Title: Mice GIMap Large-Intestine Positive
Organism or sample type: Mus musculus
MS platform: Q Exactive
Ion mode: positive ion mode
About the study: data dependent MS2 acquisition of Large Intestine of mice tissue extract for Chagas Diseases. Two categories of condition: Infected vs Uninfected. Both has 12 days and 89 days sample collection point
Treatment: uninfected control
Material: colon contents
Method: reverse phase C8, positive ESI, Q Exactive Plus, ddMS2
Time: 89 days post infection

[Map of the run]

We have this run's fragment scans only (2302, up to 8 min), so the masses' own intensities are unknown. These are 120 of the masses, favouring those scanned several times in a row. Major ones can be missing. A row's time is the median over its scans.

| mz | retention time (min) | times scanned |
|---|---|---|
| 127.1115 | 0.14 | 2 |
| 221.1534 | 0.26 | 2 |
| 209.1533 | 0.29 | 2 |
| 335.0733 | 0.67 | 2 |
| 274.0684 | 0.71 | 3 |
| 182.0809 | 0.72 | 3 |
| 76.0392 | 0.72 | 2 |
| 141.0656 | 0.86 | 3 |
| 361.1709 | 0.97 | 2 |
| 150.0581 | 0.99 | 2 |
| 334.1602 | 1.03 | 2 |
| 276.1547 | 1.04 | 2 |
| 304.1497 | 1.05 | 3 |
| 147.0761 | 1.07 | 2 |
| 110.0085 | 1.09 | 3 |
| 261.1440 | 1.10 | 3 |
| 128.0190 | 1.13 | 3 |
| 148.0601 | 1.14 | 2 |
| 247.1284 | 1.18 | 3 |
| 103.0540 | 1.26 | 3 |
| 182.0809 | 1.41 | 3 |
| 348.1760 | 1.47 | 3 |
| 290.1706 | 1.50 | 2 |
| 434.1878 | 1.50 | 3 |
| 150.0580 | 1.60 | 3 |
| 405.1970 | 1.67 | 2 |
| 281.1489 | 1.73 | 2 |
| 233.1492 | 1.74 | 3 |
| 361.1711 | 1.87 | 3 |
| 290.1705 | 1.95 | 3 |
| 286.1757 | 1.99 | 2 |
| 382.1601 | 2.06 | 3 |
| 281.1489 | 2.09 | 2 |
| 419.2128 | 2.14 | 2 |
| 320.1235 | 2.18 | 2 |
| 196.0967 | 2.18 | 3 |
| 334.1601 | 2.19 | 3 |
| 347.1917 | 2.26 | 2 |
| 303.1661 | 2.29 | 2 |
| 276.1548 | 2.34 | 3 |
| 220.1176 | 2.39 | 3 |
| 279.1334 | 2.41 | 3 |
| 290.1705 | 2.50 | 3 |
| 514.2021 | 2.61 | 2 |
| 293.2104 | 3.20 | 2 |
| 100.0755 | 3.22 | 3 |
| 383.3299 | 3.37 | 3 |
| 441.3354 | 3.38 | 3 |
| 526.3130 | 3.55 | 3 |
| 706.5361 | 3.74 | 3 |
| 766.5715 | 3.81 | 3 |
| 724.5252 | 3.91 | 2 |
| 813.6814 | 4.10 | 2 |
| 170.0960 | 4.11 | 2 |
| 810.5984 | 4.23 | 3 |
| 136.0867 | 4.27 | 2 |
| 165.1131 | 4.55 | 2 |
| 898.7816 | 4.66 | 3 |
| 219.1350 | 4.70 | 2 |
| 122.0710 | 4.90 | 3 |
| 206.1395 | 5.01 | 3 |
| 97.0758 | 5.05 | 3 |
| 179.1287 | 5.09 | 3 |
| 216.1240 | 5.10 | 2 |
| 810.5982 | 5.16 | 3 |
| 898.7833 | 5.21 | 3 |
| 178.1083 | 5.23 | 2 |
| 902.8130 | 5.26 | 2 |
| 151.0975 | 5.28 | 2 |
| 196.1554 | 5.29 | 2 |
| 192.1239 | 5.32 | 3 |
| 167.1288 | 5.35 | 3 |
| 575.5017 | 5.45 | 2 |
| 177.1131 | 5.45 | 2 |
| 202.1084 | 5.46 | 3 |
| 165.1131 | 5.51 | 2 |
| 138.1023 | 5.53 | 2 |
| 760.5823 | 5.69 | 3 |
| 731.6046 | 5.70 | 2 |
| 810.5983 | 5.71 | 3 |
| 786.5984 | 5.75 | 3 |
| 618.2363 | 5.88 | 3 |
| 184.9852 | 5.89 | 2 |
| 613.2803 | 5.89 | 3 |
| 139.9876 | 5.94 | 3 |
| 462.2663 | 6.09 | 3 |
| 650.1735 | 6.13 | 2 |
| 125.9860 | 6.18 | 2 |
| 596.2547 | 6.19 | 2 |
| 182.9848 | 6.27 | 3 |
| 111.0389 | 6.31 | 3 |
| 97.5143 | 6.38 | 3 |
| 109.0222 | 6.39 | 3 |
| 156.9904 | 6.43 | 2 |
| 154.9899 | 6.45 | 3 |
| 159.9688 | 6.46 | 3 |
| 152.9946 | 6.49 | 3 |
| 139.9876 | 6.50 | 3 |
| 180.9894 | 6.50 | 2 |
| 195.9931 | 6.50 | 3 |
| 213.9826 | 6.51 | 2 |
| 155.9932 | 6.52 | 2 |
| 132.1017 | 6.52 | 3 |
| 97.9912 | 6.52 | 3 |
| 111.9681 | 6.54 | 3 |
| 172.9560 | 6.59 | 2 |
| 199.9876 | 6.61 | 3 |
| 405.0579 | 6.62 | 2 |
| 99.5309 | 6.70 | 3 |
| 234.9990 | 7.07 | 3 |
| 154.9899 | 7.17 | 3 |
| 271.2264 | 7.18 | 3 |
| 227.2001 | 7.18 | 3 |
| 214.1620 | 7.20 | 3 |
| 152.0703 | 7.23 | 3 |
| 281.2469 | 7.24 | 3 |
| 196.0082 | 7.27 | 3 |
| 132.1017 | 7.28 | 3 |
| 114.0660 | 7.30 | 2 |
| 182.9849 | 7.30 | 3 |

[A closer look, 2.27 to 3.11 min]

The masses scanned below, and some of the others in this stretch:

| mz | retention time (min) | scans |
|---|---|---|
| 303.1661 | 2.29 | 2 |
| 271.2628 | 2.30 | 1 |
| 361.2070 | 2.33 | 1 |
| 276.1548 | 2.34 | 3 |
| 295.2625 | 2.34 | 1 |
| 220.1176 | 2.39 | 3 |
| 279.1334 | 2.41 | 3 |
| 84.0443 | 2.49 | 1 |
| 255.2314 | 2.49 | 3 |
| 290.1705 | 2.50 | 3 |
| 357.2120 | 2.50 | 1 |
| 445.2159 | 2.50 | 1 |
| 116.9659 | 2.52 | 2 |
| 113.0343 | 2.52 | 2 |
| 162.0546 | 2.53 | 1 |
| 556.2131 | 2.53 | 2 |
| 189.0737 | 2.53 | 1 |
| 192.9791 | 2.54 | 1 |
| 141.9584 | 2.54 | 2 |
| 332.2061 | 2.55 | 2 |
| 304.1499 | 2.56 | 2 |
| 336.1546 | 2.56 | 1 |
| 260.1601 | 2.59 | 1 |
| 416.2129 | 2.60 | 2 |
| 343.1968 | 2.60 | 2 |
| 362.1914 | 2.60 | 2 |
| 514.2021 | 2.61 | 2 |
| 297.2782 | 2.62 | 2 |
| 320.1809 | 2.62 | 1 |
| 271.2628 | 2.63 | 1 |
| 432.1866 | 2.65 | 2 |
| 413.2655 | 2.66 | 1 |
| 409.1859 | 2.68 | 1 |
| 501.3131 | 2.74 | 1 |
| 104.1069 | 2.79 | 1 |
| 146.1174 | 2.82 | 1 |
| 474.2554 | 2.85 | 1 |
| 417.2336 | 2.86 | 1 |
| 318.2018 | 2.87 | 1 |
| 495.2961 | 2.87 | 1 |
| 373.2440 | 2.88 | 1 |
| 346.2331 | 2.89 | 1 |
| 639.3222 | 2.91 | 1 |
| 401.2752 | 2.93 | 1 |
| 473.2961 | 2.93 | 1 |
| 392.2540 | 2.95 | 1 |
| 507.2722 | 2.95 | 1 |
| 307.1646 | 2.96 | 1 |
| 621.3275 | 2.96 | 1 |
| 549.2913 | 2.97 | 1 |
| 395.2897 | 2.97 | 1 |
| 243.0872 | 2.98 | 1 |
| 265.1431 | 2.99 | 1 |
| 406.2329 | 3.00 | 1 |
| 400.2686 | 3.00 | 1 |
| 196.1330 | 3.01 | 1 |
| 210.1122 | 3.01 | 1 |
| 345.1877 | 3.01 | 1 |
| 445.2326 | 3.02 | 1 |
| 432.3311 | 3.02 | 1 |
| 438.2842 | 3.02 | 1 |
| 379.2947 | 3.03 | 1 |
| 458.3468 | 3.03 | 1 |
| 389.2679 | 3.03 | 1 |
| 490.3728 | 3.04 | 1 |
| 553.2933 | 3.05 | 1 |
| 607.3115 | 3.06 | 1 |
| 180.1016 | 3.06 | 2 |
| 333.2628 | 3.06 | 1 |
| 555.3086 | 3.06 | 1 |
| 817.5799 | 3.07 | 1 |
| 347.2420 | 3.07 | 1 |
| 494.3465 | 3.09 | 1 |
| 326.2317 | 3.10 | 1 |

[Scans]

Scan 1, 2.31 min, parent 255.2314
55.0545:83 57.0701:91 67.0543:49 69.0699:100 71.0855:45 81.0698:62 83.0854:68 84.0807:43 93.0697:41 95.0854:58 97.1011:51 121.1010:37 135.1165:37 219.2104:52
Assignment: Mass differences fit 2 H2O to 219.2104. By mass alone: 97.1011 C7H13+, 95.0854 C7H11+, 83.0854 C6H11+, 81.0698 C6H9+, 71.0855 C5H11+, 69.0699 C5H9+, 67.0543 C5H7+, 57.0701 C4H9+, 55.0545 C4H7+.

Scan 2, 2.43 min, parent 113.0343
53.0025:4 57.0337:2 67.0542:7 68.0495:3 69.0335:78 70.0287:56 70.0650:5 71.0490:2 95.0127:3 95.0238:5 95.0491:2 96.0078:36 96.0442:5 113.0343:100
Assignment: Composition C4H5N2O2+; not identified further. Class: Diazines.
Peak assignments:
  53.0025 C3HO+
  70.0287 C3H4NO+
  95.0238 C4H3N2O+
  96.0078 C4H2NO2+
  113.0343 C4H5N2O2+ precursor

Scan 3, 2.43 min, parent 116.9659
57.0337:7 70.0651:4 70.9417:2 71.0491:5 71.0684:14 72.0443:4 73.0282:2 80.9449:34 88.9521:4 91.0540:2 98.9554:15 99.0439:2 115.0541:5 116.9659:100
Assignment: Mass differences fit H2O to 98.9554, 2 H2O to 80.9449.

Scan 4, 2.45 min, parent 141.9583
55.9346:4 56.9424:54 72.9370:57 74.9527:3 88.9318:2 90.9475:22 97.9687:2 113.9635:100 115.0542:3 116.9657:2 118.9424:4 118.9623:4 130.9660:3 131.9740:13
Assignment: Likely inorganic or metal-containing ion.

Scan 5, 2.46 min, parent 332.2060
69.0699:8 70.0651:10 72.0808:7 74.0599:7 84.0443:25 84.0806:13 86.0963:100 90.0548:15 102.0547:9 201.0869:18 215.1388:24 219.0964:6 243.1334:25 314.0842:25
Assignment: Ion C16H30NO6+, likely [M+H]+ of C16H29NO6; structure open. A better scan would help confirm this.
Possible structures for C16H29NO6 [M+H]+ (probability):
  3-hydroxyundecanoyl glutamic acid, CCCCCCCCC(O)CC(=O)NC(CCC(=O)O)C(=O)O (in silico): 0.12
  other: 0.88
Peak assignments:
  69.0699 C5H9+
  70.0651 C4H8N+
  72.0808 C4H10N+
  74.0599 C3H8NO+
  84.0443 C4H6NO+
  84.0806 C5H10N+
  86.0963 C5H12N+
  90.0548 C3H8NO2+
  102.0547 C4H8NO2+

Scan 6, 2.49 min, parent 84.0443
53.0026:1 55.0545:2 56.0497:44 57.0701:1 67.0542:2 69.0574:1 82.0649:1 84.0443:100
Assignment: Ion C4H6NO+, likely [M+H]+ of C4H5NO; structure open.
Peak assignments:
  56.0497 C3H6N+
  84.0443 C4H6NO+ precursor

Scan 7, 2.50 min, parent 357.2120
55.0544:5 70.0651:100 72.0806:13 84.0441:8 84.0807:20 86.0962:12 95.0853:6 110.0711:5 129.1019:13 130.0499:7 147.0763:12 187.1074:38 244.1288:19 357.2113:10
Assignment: By mass alone: 147.0763 C5H11N2O3+, 130.0499 C5H8NO3+, 129.1019 C6H13N2O+, 110.0711 C5H8N3+, 95.0853 C7H11+, 86.0962 C5H12N+, 84.0807 C5H10N+, 84.0441 C4H6NO+, 72.0806 C4H10N+, 70.0651 C4H8N+. Ranked ion formulas (unconfirmed): C16H29N4O5+ 0.14.

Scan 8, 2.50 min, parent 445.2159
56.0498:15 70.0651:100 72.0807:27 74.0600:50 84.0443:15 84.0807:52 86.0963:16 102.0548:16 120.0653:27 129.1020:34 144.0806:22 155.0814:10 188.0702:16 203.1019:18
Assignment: By mass alone: 155.0814 C7H11N2O2+, 144.0806 C10H10N+, 129.1020 C6H13N2O+, 120.0653 C4H10NO3+, 102.0548 C4H8NO2+, 86.0963 C5H12N+, 84.0807 C5H10N+, 84.0443 C4H6NO+, 74.0600 C3H8NO+, 72.0807 C4H10N+, 70.0651 C4H8N+, 56.0498 C3H6N+. Ranked ion formulas (unconfirmed): C20H33N2O9+ 0.24.

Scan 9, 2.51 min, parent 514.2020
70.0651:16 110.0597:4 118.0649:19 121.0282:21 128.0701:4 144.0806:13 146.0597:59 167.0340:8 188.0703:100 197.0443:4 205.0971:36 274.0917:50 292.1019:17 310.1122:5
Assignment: Tentative composition C22H32N3O11+. Class: Carboxylic acids and derivatives.
Peak assignments:
  70.0651 C4H8N+
  118.0649 C8H8N+
  121.0282 C7H5O2+
  128.0701 C6H10NO2+
  144.0806 C10H10N+
  146.0597 C9H8NO+
  167.0340 C8H7O4+
  188.0703 C11H10NO2+
  197.0443 C9H9O5+
  205.0971 C11H13N2O2+
  274.0917 C11H16NO7+
  292.1019 C11H18NO8+
  310.1122 C11H20NO9+

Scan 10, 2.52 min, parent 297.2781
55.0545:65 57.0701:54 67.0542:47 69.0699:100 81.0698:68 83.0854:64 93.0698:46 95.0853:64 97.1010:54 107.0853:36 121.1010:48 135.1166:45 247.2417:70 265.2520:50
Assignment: Mass differences fit CH4O to 265.2520. By mass alone: 97.1010 C7H13+, 95.0853 C7H11+, 93.0698 C7H9+, 83.0854 C6H11+, 81.0698 C6H9+, 69.0699 C5H9+, 67.0542 C5H7+, 57.0701 C4H9+, 55.0545 C4H7+.

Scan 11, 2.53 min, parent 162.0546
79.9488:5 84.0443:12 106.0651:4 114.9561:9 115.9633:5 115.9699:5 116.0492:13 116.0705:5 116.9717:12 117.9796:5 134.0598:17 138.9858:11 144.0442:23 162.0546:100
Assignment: Tentative composition C9H8NO2+.

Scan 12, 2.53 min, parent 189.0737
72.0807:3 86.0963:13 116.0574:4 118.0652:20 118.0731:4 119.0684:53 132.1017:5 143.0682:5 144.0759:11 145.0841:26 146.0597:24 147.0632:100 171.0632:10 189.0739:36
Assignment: Likely siloxane background ion.

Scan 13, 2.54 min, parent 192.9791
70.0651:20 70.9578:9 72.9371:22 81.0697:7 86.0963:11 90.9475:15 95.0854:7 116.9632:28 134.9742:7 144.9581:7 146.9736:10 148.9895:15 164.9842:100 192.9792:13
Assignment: Reads as iron adduct ion (FeC4H9O5+).

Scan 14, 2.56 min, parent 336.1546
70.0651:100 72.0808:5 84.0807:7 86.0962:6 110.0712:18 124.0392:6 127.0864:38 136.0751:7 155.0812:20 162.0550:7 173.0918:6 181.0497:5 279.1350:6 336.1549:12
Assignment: [M+H]+ of C16H21N3O5; a weak lead is Gly-Pro-Tyr, NCC(=O)N1CCCC1C(=O)NC(Cc1ccc(O)cc1)C(=O)O or something close to it.
Peak assignments:
  70.0651 C4H8N+
  72.0808 C4H10N+
  84.0807 C5H10N+
  86.0962 C5H12N+
  110.0712 C5H8N3+
  124.0392 C6H6NO2+
  127.0864 C6H11N2O+
  136.0751 C8H10NO+
  155.0812 C7H11N2O2+
  162.0550 C9H8NO2+
  173.0918 C7H13N2O3+
  181.0497 C9H9O4+
  336.1549 C16H22N3O5+ precursor

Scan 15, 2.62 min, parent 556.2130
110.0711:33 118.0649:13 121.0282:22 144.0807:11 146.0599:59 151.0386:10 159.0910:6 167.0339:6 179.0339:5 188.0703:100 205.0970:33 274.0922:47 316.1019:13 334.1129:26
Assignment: By mass alone: 159.0910 C10H11N2+, 144.0807 C10H10N+, 118.0649 C8H8N+, 110.0711 C5H8N3+. Ranked ion formulas (unconfirmed): C24H34N3O12+ 0.12.

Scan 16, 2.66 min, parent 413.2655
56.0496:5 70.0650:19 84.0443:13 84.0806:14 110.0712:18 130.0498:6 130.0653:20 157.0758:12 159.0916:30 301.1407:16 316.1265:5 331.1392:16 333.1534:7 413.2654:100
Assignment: By mass alone: 159.0916 C10H11N2+, 157.0758 C10H9N2+, 130.0653 C9H8N+, 130.0498 C5H8NO3+, 110.0712 C5H8N3+, 84.0806 C5H10N+, 84.0443 C4H6NO+, 70.0650 C4H8N+, 56.0496 C3H6N+.

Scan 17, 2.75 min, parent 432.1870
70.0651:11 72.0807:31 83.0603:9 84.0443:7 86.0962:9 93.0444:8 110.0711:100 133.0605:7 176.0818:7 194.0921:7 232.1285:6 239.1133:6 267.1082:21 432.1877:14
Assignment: [M+H]+ of C20H25N5O6; a weak lead is NC(Cc1cnc[nH]1)C(=O)NC(CCC(=O)O)C(=O)NC(Cc1ccccc1)C(=O)O or something close to it. Class: Polypeptides.
Possible structures for C20H25N5O6 [M+H]+ (probability):
  NC(Cc1cnc[nH]1)C(=O)NC(CCC(=O)O)C(=O)NC(Cc1ccccc1)C(=O)O: 0.43
  other: 0.57
Peak assignments:
  70.0651 C4H8N+
  72.0807 C4H10N+
  83.0603 C4H7N2+
  84.0443 C4H6NO+
  86.0962 C5H12N+
  93.0444 C5H5N2+
  110.0711 C5H8N3+
  133.0605 C4H9N2O3+
  176.0818 C9H10N3O+
  194.0921 C9H12N3O2+
  232.1285 C9H18N3O4+
  239.1133 C10H15N4O3+
  267.1082 C11H15N4O4+
  432.1877 C20H26N5O6+ precursor

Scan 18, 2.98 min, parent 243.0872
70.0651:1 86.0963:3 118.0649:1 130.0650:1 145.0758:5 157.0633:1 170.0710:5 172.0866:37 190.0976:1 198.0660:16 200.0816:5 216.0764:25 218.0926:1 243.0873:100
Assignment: lumichrome, C12H10N4O2, [M+H]+, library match (level 2). SMILES Cc1cc2nc3nc(O)nc(O)c3nc2cc1C. Class: Organoheterocyclic compounds / Pteridines and derivatives.
Peak assignments:
  118.0649 C8H8N+
  130.0650 C9H8N+
  145.0758 C9H9N2+
  170.0710 C10H8N3+
  172.0866 C10H10N3+
  198.0660 C11H8N3O+
  200.0816 C11H10N3O+
  216.0764 C11H10N3O2+
  243.0873 C12H11N4O2+ precursor

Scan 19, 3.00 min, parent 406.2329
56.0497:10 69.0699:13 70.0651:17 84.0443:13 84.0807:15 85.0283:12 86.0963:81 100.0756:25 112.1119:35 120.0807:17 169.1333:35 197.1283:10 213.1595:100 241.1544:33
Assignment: Ion C21H32N3O5+, likely [M+H]+ of C21H31N3O5; structure open.
Peak assignments:
  56.0497 C3H6N+
  69.0699 C5H9+
  70.0651 C4H8N+
  84.0443 C4H6NO+
  84.0807 C5H10N+
  85.0283 C4H5O2+
  86.0963 C5H12N+
  100.0756 C5H10NO+
  112.1119 C7H14N+
  120.0807 C8H10N+
  169.1333 C9H17N2O+
  197.1283 C10H17N2O2+
  213.1595 C11H21N2O2+
  241.1544 C12H21N2O3+

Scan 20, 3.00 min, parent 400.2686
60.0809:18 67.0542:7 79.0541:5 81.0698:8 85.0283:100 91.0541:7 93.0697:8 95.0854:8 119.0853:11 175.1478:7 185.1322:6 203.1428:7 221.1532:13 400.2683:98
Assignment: Level 3: CAR 14:2;O2 | C21H37NO6 | [M+H]+.
Peak assignments:
  60.0809 C3H10N+
  67.0542 C5H7+
  79.0541 C6H7+
  81.0698 C6H9+
  85.0283 C4H5O2+
  91.0541 C7H7+
  93.0697 C7H9+
  95.0854 C7H11+
  119.0853 C9H11+
  175.1478 C13H19+
  185.1322 C14H17+
  203.1428 C14H19O+
  221.1532 C14H21O2+
  400.2683 C21H38NO6+ precursor

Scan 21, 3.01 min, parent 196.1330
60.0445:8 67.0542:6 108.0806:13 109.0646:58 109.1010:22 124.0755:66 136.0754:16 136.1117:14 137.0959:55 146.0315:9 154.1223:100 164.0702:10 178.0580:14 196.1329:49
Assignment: Composition C11H18NO2+; not identified further.
Peak assignments:
  60.0445 C2H6NO+
  67.0542 C5H7+
  108.0806 C7H10N+
  109.0646 C7H9O+
  109.1010 C8H13+
  124.0755 C7H10NO+
  136.0754 C8H10NO+
  136.1117 C9H14N+
  137.0959 C9H13O+
  154.1223 C9H16NO+
  196.1329 C11H18NO2+ precursor

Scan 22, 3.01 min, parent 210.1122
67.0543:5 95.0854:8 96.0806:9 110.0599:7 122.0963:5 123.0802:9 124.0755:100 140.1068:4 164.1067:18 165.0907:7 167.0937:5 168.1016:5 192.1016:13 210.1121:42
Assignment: Ion C11H16NO3+, likely [M+H]+ of C11H15NO3; structure open.
Peak assignments:
  67.0543 C5H7+
  95.0854 C7H11+
  96.0806 C6H10N+
  110.0599 C6H8NO+
  122.0963 C8H12N+
  123.0802 C8H11O+
  124.0755 C7H10NO+
  164.1067 C10H14NO+
  165.0907 C10H13O2+
  168.1016 C9H14NO2+
  192.1016 C11H14NO2+
  210.1121 C11H16NO3+ precursor

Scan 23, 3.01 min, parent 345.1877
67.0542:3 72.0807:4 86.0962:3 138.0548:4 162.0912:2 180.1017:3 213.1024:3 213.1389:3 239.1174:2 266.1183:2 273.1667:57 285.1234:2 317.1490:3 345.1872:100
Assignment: Tentative composition C15H30NaO7+. This ion alone may not settle the call.
Peak assignments:
  67.0542 C5H7+
  273.1667 C12H26NaO5+
  345.1872 C15H30NaO7+ precursor

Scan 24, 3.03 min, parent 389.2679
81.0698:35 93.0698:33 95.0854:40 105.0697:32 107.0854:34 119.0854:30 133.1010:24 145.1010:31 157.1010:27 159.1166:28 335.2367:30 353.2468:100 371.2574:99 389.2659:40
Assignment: Mass differences fit H2O to 371.2574, 2 H2O to 353.2468, 3 H2O to 335.2367. By mass alone: 159.1166 C12H15+, 157.1010 C12H13+, 145.1010 C11H13+, 133.1010 C10H13+, 119.0854 C9H11+, 107.0854 C8H11+, 105.0697 C8H9+, 95.0854 C7H11+, 93.0698 C7H9+, 81.0698 C6H9+.

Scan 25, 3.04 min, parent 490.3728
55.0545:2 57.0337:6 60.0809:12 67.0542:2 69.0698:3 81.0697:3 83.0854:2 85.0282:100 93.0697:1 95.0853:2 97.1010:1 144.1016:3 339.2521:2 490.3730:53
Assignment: A weak lead: CAR 19:0;O3, C26H51NO7, [M+H]+.
Peak assignments:
  57.0337 C3H5O+
  60.0809 C3H10N+
  85.0282 C4H5O2+
  490.3730 C26H52NO7+ precursor

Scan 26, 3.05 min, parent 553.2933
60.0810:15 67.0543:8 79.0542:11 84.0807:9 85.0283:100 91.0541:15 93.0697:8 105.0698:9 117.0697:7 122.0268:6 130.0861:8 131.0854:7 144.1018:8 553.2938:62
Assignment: Ranked ion formulas (unconfirmed): C28H45N2O7S+ 0.66. Assuming C28H45N2O7S+: fragments: 144.1018 C7H14NO2+, 131.0854 C10H11+, 130.0861 C6H12NO2+, 122.0268 C3H8NO2S+, 117.0697 C9H9+, 105.0698 C8H9+, 93.0697 C7H9+, 91.0541 C7H7+, 85.0283 C4H5O2+, 84.0807 C5H10N+, 79.0542 C6H7+, 67.0543 C5H7+, 60.0810 C3H10N+.

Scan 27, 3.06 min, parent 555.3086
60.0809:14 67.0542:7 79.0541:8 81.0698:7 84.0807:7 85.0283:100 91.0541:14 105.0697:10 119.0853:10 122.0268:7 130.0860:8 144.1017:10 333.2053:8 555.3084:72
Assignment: Ranked ion formulas (unconfirmed): C28H47N2O7S+ 0.66. Assuming C28H47N2O7S+: fragments: 333.2053 C20H29O4+, 144.1017 C7H14NO2+, 130.0860 C6H12NO2+, 122.0268 C3H8NO2S+, 119.0853 C9H11+, 105.0697 C8H9+, 91.0541 C7H7+, 85.0283 C4H5O2+, 84.0807 C5H10N+, 81.0698 C6H9+, 79.0541 C6H7+, 67.0542 C5H7+, 60.0809 C3H10N+.

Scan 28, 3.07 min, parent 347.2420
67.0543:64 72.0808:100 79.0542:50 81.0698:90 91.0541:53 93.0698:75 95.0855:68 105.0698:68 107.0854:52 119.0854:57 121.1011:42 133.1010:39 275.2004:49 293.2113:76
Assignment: Mass differences fit 3 H2O to 293.2113. By mass alone: 133.1010 C10H13+, 121.1011 C9H13+, 119.0854 C9H11+, 107.0854 C8H11+, 105.0698 C8H9+, 95.0855 C7H11+, 93.0698 C7H9+, 91.0541 C7H7+, 81.0698 C6H9+, 79.0542 C6H7+, 72.0808 C4H10N+, 67.0543 C5H7+.

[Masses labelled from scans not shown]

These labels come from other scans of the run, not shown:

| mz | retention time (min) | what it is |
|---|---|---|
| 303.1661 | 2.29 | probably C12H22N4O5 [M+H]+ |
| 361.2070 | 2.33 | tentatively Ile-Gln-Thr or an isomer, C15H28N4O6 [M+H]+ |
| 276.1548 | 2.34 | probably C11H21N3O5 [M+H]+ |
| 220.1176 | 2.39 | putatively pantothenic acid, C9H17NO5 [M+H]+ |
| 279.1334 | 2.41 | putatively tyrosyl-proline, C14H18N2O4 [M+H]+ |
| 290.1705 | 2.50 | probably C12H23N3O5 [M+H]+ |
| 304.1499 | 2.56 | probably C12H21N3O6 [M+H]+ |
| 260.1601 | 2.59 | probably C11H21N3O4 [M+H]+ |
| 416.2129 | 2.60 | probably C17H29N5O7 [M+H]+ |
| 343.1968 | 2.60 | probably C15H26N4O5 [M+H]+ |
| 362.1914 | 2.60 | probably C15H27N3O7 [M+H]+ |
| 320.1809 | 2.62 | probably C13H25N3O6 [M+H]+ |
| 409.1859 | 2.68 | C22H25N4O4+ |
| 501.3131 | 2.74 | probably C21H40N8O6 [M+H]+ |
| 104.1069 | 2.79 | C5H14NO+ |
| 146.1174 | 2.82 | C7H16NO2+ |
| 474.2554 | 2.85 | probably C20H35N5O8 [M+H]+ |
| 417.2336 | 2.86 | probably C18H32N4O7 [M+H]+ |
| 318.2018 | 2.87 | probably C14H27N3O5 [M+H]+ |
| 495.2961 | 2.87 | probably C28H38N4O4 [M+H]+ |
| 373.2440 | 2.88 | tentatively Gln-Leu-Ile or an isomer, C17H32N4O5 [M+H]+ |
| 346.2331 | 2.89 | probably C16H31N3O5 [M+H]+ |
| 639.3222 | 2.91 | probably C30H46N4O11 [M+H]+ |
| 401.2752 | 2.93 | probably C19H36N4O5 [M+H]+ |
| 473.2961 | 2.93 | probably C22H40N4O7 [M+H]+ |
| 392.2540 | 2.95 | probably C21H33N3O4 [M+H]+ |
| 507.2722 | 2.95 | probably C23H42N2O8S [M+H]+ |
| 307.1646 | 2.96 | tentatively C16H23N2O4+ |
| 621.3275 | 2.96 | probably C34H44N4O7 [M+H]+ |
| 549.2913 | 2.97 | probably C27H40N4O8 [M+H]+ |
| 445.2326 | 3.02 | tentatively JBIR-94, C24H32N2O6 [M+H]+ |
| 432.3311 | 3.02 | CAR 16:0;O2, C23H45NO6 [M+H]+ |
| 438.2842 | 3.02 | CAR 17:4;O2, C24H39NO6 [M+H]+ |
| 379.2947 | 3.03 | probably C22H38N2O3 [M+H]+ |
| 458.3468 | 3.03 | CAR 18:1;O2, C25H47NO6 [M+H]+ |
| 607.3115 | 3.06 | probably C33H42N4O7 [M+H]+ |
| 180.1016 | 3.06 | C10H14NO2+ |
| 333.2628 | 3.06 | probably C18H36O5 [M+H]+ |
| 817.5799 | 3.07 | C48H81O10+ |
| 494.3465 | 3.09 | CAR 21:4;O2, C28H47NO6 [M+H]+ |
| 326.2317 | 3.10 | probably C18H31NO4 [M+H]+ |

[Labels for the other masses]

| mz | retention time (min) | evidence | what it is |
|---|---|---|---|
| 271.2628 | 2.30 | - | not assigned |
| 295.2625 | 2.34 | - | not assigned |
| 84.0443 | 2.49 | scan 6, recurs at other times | probably C4H5NO [M+H]+ (perhaps background, or a peak's tail) |
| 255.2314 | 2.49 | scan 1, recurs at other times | not assigned (perhaps background, or a peak's tail) |
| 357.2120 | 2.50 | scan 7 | not assigned |
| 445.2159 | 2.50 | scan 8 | not assigned |
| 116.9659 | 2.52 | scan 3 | not assigned |
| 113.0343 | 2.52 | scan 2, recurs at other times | C4H5N2O2+ (perhaps background, or a peak's tail) |
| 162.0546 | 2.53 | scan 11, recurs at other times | tentatively C9H8NO2+ (perhaps background, or a peak's tail) |
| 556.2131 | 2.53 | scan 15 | not assigned |
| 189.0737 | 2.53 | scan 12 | probably a siloxane background ion |
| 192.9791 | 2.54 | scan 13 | probably an iron adduct ion |
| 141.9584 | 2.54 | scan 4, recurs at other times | probably an inorganic or metal-containing ion (perhaps background, or a peak's tail) |
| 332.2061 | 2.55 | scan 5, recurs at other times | probably C16H29NO6 [M+H]+ (perhaps background, or a peak's tail) |
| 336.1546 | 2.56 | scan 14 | tentatively Gly-Pro-Tyr or an isomer, C16H21N3O5 [M+H]+ |
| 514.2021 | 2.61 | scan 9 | tentatively C22H32N3O11+ |
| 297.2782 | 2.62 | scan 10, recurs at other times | not assigned (perhaps background, or a peak's tail) |
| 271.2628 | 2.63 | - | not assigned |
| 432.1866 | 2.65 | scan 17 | tentatively NC(Cc1cnc[nH]1)C(=O)NC(CCC(=O)O)C(=O)NC(Cc1ccccc1)C(=O)O or an isomer, C20H25N5O6 [M+H]+ |
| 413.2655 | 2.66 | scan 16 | not assigned |
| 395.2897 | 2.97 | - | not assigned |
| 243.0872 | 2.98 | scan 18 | putatively lumichrome, C12H10N4O2 [M+H]+ |
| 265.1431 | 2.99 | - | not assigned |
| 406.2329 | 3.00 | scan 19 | probably C21H31N3O5 [M+H]+ |
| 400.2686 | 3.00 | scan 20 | CAR 14:2;O2, C21H37NO6 [M+H]+ |
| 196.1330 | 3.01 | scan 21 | C11H18NO2+ |
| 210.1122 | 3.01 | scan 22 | probably C11H15NO3 [M+H]+ |
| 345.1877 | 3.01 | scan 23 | tentatively C15H30NaO7+ |
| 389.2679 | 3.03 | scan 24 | not assigned |
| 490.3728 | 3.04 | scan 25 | tentatively CAR 19:0;O3, C26H51NO7 [M+H]+ |
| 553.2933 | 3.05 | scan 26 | not assigned |
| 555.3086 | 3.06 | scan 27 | not assigned |
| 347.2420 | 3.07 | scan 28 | not assigned |